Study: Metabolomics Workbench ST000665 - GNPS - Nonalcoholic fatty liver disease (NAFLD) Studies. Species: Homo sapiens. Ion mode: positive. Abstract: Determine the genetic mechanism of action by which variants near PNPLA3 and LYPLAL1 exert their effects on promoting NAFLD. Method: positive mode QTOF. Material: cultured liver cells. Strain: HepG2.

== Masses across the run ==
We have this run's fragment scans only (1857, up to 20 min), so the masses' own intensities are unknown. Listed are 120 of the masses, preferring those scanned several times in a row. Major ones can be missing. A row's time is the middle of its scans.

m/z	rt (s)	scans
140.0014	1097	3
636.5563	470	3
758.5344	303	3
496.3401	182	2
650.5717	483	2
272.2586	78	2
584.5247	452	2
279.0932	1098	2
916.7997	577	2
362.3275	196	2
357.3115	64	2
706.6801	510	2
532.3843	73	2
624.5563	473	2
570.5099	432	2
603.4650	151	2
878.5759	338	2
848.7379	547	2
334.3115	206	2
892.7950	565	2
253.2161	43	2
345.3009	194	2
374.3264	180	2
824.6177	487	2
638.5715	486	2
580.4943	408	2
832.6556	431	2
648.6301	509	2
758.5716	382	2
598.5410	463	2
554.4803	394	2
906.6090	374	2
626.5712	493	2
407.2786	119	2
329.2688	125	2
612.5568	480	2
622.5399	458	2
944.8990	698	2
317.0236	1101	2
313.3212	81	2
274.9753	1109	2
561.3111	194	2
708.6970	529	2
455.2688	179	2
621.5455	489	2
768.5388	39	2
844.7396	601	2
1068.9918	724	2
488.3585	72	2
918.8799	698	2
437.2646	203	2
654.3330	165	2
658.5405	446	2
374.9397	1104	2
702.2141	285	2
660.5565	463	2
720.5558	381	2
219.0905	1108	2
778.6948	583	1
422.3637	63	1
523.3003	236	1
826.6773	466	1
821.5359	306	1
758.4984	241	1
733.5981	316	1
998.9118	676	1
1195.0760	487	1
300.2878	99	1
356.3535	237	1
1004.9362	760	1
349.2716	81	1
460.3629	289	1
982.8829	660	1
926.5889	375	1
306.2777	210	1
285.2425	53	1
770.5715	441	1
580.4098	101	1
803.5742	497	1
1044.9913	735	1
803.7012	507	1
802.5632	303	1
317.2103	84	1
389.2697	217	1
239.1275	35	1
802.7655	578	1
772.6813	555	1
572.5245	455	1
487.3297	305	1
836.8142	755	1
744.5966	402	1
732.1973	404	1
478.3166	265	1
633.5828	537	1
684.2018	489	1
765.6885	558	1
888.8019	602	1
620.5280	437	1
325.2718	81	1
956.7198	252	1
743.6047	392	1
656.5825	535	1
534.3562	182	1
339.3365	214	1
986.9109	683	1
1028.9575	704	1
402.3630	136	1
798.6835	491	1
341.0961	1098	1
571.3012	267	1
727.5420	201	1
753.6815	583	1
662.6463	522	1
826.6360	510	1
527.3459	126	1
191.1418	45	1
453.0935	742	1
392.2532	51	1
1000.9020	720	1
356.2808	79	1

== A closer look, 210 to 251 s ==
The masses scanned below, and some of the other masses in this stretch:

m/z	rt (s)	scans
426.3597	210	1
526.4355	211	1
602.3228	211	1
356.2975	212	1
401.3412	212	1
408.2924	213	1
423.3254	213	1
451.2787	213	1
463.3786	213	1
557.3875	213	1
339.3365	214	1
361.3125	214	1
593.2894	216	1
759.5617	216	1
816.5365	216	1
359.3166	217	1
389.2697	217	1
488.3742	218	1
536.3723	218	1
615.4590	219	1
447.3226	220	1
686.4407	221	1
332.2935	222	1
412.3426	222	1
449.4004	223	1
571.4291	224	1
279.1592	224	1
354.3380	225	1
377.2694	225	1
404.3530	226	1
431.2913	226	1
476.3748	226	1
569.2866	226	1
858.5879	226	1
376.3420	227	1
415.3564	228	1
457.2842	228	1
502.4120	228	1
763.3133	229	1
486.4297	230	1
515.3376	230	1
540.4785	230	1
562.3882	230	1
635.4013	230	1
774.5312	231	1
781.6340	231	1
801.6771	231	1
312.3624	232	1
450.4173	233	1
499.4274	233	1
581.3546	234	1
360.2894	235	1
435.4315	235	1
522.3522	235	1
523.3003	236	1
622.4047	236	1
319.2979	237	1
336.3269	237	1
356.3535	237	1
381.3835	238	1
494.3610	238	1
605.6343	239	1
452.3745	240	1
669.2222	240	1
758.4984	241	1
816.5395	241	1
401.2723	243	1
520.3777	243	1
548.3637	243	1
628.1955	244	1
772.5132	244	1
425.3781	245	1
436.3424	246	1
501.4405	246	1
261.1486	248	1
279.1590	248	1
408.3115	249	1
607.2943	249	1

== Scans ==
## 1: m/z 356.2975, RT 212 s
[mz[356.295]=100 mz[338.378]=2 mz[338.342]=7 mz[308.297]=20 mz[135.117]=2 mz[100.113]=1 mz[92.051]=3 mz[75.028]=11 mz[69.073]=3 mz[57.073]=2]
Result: Small ions: 135.117 C10H15+, 100.113 C6H14N+.

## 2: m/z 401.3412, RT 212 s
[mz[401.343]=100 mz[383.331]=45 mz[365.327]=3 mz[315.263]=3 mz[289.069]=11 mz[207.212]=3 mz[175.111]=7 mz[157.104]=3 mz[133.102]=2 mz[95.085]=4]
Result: Ion C27H45O2+, likely [M+H]+ of C27H44O2; structure open. Estimated probability 0.90. Likely class: Steroids and steroid derivatives.
Structure candidates for C27H44O2 [M+H]+, most likely first: alfacalcidol, C=C1C(=CC=C2CCCC3(C)C2CCC3C(C)CCCC(C)C)CC(O)CC1O 25%; cholesta-5,7-dien-3beta,25-diol, CC(CCCC(C)(C)O)C1CCC2C3=CC=C4CC(O)CCC4(C)C3CCC21C 5%; 7-Dehydrocholesterol 5,6-oxide, CC(C)CCCC(C)C1CCC2C3=CC4OC45CC(O)CCC5(C)C3CCC21C 5%; not listed 65%
Annotated peaks: 95.085 C7H11+; 133.102 C10H13+; 175.111 C12H15O+; 207.212 C15H27+; 383.331 C27H43O+ loss of H2O; 401.343 C27H45O2+ (precursor)

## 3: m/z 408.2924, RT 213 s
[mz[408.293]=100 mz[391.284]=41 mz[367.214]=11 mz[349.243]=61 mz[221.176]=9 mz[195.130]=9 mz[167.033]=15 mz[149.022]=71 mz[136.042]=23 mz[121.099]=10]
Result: Unknown.

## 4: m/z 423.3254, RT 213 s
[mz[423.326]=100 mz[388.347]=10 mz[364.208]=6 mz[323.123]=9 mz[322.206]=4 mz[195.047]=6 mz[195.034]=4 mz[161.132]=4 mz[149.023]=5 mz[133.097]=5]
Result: Appears at about the same time as scan 2, and the two masses fit one molecule, C27H44O2, as [M+H]+ there and [M+Na]+ here. The ion is then C27H44NaO2+.

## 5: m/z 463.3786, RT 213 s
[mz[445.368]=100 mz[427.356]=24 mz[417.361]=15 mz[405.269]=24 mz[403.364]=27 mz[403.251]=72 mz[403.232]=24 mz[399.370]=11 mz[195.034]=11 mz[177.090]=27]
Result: Best ion formula, uncertain: C29H51O4+.

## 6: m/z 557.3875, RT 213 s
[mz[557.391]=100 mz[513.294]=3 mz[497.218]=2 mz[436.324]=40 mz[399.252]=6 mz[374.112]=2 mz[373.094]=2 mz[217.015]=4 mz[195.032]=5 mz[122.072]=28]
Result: Ion C32H53N4O2S+, likely [M]+ of C32H53N4O2S; structure open. Estimated probability 0.88. Likely class: Diazines. A better scan would help confirm this.
Structure candidates for C32H53N4O2S [M]+, most likely first: CCCCCCCCC=CCCCCCCCCCC(=O)OCCc1sc[n+](Cc2cnc(C)nc2N)c1C (in silico) 9%; CCCCCCCCC=CCCCCCCCCCC(=O)Nc1nc(C)ncc1C[n+]1csc(CCO)c1C (in silico) 6%; not listed 85%
Annotated peaks: 122.072 C6H8N3+; 557.391 C32H53N4O2S+ (precursor)

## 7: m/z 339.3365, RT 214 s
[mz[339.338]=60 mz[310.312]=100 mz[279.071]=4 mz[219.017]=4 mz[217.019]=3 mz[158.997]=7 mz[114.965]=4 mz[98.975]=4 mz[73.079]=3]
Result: Candidate ion formulas, none certain: C21H43N2O+, score 0.09.

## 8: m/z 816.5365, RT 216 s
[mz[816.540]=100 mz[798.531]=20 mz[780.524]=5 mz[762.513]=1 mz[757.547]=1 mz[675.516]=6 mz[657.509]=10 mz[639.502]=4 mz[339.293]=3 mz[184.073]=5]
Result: Best ion formula, uncertain: C43H79NO11P+. Estimated probability 0.60.
Annotated peaks: 184.073 C5H15NO4P+; 798.531 C43H77NO10P+ loss of H2O; 816.540 C43H79NO11P+ (precursor)

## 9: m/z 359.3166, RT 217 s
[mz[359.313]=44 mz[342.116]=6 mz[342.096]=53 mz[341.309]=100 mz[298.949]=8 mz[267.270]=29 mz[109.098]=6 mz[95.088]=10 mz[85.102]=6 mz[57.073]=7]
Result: The ion is C21H43O4+. A better scan would help confirm this.

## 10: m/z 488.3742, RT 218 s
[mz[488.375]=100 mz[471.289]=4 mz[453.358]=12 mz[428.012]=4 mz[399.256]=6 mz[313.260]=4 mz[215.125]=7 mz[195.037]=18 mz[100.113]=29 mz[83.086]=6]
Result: Small ions: 100.113 C6H14N+, 83.086 C6H11+.

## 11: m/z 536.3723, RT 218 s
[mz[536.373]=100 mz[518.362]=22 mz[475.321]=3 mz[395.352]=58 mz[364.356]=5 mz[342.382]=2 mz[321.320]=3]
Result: LPE 22:1, C27H54NO7P, [M+H]+; lysophosphatidylethanolamine by its class-specific fragments. The chain is known only by its carbons and double bonds.
Annotated peaks: 364.356 C24H46NO+; 395.352 C25H47O3+; 475.321 C25H48O6P+ loss of C2H7NO; 518.362 C27H53NO6P+ loss of H2O; 536.373 C27H55NO7P+ (precursor)

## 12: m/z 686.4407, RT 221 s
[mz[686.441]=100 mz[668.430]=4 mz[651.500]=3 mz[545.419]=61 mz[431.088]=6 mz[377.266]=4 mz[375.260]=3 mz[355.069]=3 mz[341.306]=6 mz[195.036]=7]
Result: Candidate ion formulas, none certain: C35H64N3O8S+, score 0.17. Precursor loses C2H8NO4P to 545.419.

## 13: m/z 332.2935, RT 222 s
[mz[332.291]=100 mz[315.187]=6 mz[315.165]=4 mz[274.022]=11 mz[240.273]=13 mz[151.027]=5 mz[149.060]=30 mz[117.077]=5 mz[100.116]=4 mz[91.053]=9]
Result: The ion is C20H39NNaO+. This ion alone may not settle the call.

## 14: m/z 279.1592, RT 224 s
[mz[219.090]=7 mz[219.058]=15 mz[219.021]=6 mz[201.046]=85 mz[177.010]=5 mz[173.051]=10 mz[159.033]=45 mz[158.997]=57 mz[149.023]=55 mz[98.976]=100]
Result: Reads as calcium adduct ion (CaC10H27N2O4+). Estimated probability 0.73.

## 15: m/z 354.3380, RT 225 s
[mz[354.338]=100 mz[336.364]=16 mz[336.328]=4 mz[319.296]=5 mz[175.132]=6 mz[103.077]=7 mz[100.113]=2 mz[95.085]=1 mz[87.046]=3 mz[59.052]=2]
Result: Precursor loses H2O to 336.328. Small ions: 103.077 C5H11O2+, 100.113 C6H14N+.

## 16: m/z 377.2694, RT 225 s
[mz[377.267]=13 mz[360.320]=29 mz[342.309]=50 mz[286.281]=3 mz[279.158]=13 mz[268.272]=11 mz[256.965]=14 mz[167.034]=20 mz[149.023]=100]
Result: Ion C23H37O4+, likely [M+H]+ of C23H36O4; structure open. Estimated probability 0.99. Likely class: Benzene and substituted derivatives.
Structure candidates for C23H36O4 [M+H]+, most likely first: 2-O-heptan-2-yl 1-O-octyl benzene-1,2-dicarboxylate, CCCCCCCCOC(=O)c1ccccc1C(=O)OC(C)CCCCC 21%; CCCCCCCCOC(=O)c1ccccc1C(=O)OC(C)CCC(C)C 10%; CCCCCCCCOC(=O)c1ccccc1C(=O)OC(C(C)C)C(C)C 5%; 2-pentadecoxycarbonylbenzoic acid, CCCCCCCCCCCCCCCOC(=O)c1ccccc1C(=O)O 5%; not listed 59%
Annotated peaks: 149.023 C8H5O3+; 167.034 C8H7O4+; 279.158 C16H23O4+ loss of C7H14; 377.267 C23H37O4+ (precursor)

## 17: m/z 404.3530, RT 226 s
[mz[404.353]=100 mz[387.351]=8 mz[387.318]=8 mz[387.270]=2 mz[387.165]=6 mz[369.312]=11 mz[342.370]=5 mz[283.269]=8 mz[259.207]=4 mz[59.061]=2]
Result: Best ion formula, uncertain: C26H46NO2+. A better scan would help confirm this.

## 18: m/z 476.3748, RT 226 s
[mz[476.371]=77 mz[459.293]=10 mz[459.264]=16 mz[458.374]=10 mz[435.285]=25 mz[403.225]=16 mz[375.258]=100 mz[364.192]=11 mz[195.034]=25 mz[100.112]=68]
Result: Candidate ion formulas, none certain: C26H54NO4S+, score 0.20. Small ions: 100.112 C6H14N+.

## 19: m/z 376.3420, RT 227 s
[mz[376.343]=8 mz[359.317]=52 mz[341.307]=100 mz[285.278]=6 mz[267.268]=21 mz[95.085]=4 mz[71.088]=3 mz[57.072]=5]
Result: Ion C21H46NO4+, likely [M+NH4]+ of C21H42O4; structure open. Estimated probability 1.00. Likely class: Glycerolipids.
Annotated peaks: 95.085 C7H11+; 267.268 C18H35O+; 285.278 C18H37O2+ loss of C3H9NO2; 341.307 C21H41O3+ loss of H2O + NH3; 359.317 C21H43O4+ loss of NH3; 376.343 C21H46NO4+ (precursor)

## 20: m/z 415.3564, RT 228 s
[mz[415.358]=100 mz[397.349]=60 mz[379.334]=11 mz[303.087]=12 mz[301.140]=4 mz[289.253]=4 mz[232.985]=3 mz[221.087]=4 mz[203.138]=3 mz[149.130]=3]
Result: Ion C28H47O2+, likely [M+H]+ of C28H46O2; structure open. Estimated probability 0.80.
Structure candidates for C28H46O2 [M+H]+, most likely first: zymosterol intermediate 1a, CC(C)=CCCC(C)C1CCC2C3=C(CCC21C)C1(C)CCC(O)C(CO)C1CC3 22%; C=C1C(=CC=C2CCCC3(C)C2CCC3C(C)CCC(C)C(C)C)CC(O)CC1O 15%; C=C(CCC(C)C1CCC2C3=C(CCC21C)C1(C)CCC(O)CC1C(O)C3)C(C)C 5%; not listed 58%
Annotated peaks: 289.253 C20H33O+; 379.334 C28H43+ loss of 2 H2O; 397.349 C28H45O+ loss of H2O; 415.358 C28H47O2+ (precursor)

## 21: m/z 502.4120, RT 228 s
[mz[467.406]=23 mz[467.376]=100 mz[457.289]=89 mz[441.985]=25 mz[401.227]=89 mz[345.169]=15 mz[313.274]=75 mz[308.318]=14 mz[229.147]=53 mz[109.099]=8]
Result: Precursor loses H2O + NH3 to 467.376.

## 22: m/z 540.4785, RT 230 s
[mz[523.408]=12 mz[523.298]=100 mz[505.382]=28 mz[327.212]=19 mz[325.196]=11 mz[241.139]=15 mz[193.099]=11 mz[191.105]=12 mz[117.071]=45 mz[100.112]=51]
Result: Small ions: 117.071 C9H9+, 100.112 C6H14N+.

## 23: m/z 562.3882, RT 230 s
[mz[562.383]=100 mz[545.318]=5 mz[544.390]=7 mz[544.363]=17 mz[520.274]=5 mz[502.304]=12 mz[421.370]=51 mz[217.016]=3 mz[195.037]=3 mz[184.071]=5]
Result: Best ion formula, uncertain: C29H57NO7P+. Estimated probability 0.74.
Annotated peaks: 421.370 C27H49O3+; 562.383 C29H57NO7P+ (precursor)

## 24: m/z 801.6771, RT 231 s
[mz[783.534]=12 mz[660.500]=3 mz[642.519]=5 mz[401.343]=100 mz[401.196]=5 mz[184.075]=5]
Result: Best ion formula, uncertain: C54H89O4+. This ion alone may not settle the call. Estimated probability 0.73.
Annotated peaks: 401.343 C27H45O2+

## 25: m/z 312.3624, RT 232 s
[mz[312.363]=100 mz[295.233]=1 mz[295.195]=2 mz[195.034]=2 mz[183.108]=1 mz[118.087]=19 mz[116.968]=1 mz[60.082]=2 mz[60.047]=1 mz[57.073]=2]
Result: Best ion formula, uncertain: C21H46N+.

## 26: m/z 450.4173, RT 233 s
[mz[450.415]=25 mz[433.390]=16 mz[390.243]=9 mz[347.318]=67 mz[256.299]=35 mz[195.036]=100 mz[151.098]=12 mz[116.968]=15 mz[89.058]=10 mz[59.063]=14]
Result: Precursor loses NH3 to 433.390.

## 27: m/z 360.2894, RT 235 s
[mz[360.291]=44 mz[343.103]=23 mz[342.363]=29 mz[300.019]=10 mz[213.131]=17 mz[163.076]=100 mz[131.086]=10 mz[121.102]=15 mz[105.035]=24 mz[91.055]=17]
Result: Best ion formula, uncertain: C23H38NO2+. Estimated probability 0.85.
Annotated peaks: 91.055 C7H7+; 105.035 C7H5O+; 121.102 C9H13+; 131.086 C10H11+; 163.076 C10H11O2+; 360.291 C23H38NO2+ (precursor)

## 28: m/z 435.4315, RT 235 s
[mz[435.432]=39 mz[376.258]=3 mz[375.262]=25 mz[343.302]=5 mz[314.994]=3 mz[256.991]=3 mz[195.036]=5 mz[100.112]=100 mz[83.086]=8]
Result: Ion C28H55N2O+, likely [M+H]+ of C28H54N2O; structure open. Estimated probability 0.72.
Annotated peaks: 83.086 C6H11+; 100.112 C6H14N+; 435.432 C28H55N2O+ (precursor)

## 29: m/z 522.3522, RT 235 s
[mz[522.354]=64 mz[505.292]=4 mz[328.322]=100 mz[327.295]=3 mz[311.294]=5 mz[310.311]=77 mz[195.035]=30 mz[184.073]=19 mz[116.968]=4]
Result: Candidate ion formulas, none certain: C26H53NO7P+, score 0.12.

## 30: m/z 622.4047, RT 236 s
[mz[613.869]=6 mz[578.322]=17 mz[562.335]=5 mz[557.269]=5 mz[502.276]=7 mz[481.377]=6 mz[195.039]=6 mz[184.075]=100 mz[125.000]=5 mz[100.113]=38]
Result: The ion is C31H61NO9P+. A better scan would help confirm this. Estimated probability 0.93.
Annotated peaks: 100.113 C6H14N+; 125.000 C2H6O4P+; 184.075 C5H15NO4P+

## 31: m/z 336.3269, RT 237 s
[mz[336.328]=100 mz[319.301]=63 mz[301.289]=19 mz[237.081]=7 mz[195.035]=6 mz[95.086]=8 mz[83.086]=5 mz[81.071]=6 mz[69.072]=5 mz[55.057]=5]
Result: The ion is C22H42NO+. Estimated probability 0.99.
Annotated peaks: 81.071 C6H9+; 83.086 C6H11+; 95.086 C7H11+; 301.289 C22H37+ loss of H2O + NH3; 319.301 C22H39O+ loss of NH3; 336.328 C22H42NO+ (precursor)

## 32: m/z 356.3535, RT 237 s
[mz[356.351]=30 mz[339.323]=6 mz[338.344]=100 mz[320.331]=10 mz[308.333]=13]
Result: Ion C22H46NO2+, likely [M+H]+ of C22H45NO2; structure open. Estimated probability 0.71.
Annotated peaks: 308.333 C21H42N+ loss of CH4O2; 320.331 C22H42N+ loss of 2 H2O; 338.344 C22H44NO+ loss of H2O; 356.351 C22H46NO2+ (precursor)

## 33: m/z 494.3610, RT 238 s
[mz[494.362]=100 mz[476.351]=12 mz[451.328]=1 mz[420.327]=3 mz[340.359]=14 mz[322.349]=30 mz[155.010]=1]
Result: [M+H]+ of LPE O-20:1, C25H52NO6P. Estimated probability 0.91.
Annotated peaks: 322.349 C22H44N+; 340.359 C22H46NO+; 420.327 C22H47NO4P+ loss of C3H6O2; 476.351 C25H51NO5P+ loss of H2O; 494.362 C25H53NO6P+ (precursor)

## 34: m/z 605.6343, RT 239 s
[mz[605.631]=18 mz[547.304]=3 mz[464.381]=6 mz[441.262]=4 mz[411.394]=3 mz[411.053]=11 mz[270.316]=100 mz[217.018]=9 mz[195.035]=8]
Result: Candidate ion formulas, none certain: C40H81N2O+, score 0.22.

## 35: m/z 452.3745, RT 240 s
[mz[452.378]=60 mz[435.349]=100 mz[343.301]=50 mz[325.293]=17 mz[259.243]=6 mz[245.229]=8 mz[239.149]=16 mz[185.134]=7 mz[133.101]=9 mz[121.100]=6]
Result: A weak lead: MG 24:4, C27H46O4, [M+NH4]+. Estimated probability 0.63.
Annotated peaks: 133.101 C10H13+; 185.134 C14H17+; 245.229 C18H29+; 259.243 C19H31+; 343.301 C24H39O+; 435.349 C27H47O4+ loss of NH3; 452.378 C27H50NO4+ (precursor)

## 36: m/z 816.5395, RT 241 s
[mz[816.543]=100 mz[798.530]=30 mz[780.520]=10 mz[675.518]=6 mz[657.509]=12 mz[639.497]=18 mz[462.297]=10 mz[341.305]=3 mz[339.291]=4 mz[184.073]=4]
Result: Best ion formula, uncertain: C43H79NO11P+. Estimated probability 0.60.
Annotated peaks: 184.073 C5H15NO4P+; 339.291 C21H39O3+; 341.305 C21H41O3+; 462.297 C23H45NO6P+; 675.518 C41H71O7+; 780.520 C43H75NO9P+ loss of 2 H2O; 798.530 C43H77NO10P+ loss of H2O; 816.543 C43H79NO11P+ (precursor)

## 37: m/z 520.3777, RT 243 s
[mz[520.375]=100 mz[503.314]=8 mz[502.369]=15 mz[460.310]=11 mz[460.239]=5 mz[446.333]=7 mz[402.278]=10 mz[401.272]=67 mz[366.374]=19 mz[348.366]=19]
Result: Best ion formula, uncertain: C27H55NO6P+. A better scan would help confirm this. Estimated probability 0.77.
Annotated peaks: 348.366 C24H46N+; 366.374 C24H48NO+; 502.369 C27H53NO5P+ loss of H2O; 520.375 C27H55NO6P+ (precursor)

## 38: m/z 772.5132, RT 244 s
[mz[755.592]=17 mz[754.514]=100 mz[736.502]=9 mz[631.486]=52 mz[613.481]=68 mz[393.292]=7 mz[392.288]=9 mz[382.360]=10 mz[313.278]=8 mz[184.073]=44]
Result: Best ion formula, uncertain: C41H75NO10P+. Estimated probability 0.86. Likely class: Glycerophospholipids.
Annotated peaks: 184.073 C5H15NO4P+; 631.486 C39H68O4P+

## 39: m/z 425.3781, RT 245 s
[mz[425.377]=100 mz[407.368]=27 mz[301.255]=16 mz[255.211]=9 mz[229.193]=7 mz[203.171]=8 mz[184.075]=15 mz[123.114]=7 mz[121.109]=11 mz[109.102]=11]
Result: Precursor loses H2O to 407.368. Small ions: 109.102 C8H13+.

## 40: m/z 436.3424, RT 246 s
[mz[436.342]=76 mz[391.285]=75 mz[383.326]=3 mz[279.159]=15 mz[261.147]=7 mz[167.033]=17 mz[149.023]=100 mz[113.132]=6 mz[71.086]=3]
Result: Ion C26H46NO4+, likely [M+NH4]+ of C26H42O4; structure open. Estimated probability 0.94. Likely class: Benzene and substituted derivatives.
Annotated peaks: 113.132 C8H17+; 149.023 C8H5O3+; 167.033 C8H7O4+; 279.159 C16H23O4+; 391.285 C24H39O4+ loss of C2H7N; 436.342 C26H46NO4+ (precursor)

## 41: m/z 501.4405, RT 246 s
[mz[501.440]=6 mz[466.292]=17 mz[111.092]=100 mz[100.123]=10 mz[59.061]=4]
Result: Candidate ion formulas, none certain: C32H57N2O2+, score 0.34. Small ions: 111.092 C6H11N2+.

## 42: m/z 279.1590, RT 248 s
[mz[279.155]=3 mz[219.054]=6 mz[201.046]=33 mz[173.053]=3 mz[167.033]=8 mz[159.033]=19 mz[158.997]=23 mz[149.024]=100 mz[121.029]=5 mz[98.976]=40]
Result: Best ion formula, uncertain: C16H23O4+. May be an in-source fragment.

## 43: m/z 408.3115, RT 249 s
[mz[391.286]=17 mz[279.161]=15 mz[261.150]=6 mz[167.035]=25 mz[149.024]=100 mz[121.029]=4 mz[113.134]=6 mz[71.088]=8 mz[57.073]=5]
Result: Ion C24H42NO4+, likely [M+NH4]+ of C24H38O4; structure open. Estimated probability 0.86. Likely class: Benzene and substituted derivatives.
Annotated peaks: 113.134 C8H17+; 121.029 C7H5O2+; 149.024 C8H5O3+; 167.035 C8H7O4+; 279.161 C16H23O4+; 391.286 C24H39O4+ loss of NH3

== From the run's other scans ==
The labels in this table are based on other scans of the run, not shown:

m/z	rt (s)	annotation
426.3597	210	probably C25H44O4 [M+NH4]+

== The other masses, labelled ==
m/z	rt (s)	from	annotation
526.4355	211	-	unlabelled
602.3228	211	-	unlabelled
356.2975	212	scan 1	unlabelled
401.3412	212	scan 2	probably C27H44O2 [M+H]+
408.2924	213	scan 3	unlabelled
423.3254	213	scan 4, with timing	probably [M+Na]+ of the molecule that gives 401.3412 (C27H44O2)
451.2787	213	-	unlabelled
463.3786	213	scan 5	tentatively C29H51O4+
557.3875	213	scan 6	probably C32H53N4O2S [M]+
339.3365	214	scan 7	unlabelled
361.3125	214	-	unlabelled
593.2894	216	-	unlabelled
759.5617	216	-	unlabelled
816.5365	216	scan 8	tentatively C43H79NO11P+
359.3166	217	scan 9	probably C21H43O4+
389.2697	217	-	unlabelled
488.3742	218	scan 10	unlabelled
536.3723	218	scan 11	LPE 22:1, C27H54NO7P [M+H]+
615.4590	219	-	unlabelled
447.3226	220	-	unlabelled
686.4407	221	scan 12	unlabelled
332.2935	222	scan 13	probably C20H39NNaO+
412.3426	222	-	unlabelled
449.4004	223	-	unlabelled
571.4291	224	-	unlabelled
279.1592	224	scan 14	probably a calcium adduct ion
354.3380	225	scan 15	unlabelled
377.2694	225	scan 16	probably C23H36O4 [M+H]+
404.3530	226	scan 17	tentatively C26H46NO2+
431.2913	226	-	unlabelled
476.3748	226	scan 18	unlabelled
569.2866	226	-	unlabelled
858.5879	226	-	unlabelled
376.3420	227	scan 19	probably C21H42O4 [M+NH4]+
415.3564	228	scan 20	probably C28H46O2 [M+H]+
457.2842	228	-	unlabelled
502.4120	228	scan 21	unlabelled
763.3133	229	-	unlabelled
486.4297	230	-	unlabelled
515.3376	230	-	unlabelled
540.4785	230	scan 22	unlabelled
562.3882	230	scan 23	tentatively C29H57NO7P+
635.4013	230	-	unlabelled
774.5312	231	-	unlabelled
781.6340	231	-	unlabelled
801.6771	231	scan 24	tentatively C54H89O4+
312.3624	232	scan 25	tentatively C21H46N+
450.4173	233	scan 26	unlabelled
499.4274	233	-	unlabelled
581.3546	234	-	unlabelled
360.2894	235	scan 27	tentatively C23H38NO2+
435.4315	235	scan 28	probably C28H54N2O [M+H]+
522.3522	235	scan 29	unlabelled
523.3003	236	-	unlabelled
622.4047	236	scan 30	probably C31H61NO9P+
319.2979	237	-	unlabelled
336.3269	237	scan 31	C22H42NO+
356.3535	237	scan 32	probably C22H45NO2 [M+H]+
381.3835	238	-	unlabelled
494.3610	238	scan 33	LPE O-20:1, C25H52NO6P [M+H]+
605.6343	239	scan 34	unlabelled
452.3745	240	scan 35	tentatively MG 24:4, C27H46O4 [M+NH4]+
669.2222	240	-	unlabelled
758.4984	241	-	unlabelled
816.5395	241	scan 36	tentatively C43H79NO11P+
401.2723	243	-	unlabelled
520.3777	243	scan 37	tentatively C27H55NO6P+
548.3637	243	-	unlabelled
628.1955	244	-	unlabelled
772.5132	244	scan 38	tentatively C41H75NO10P+
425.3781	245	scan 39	unlabelled
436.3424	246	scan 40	probably C26H42O4 [M+NH4]+
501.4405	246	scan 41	unlabelled
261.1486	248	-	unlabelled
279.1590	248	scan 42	tentatively C16H23O4+
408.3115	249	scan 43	probably C24H38O4 [M+NH4]+
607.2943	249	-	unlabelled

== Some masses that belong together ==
- At 212 s, 2 masses probably come from one molecule, C27H44O2: 401.3412 [M+H]+ and 423.3254 [M+Na]+.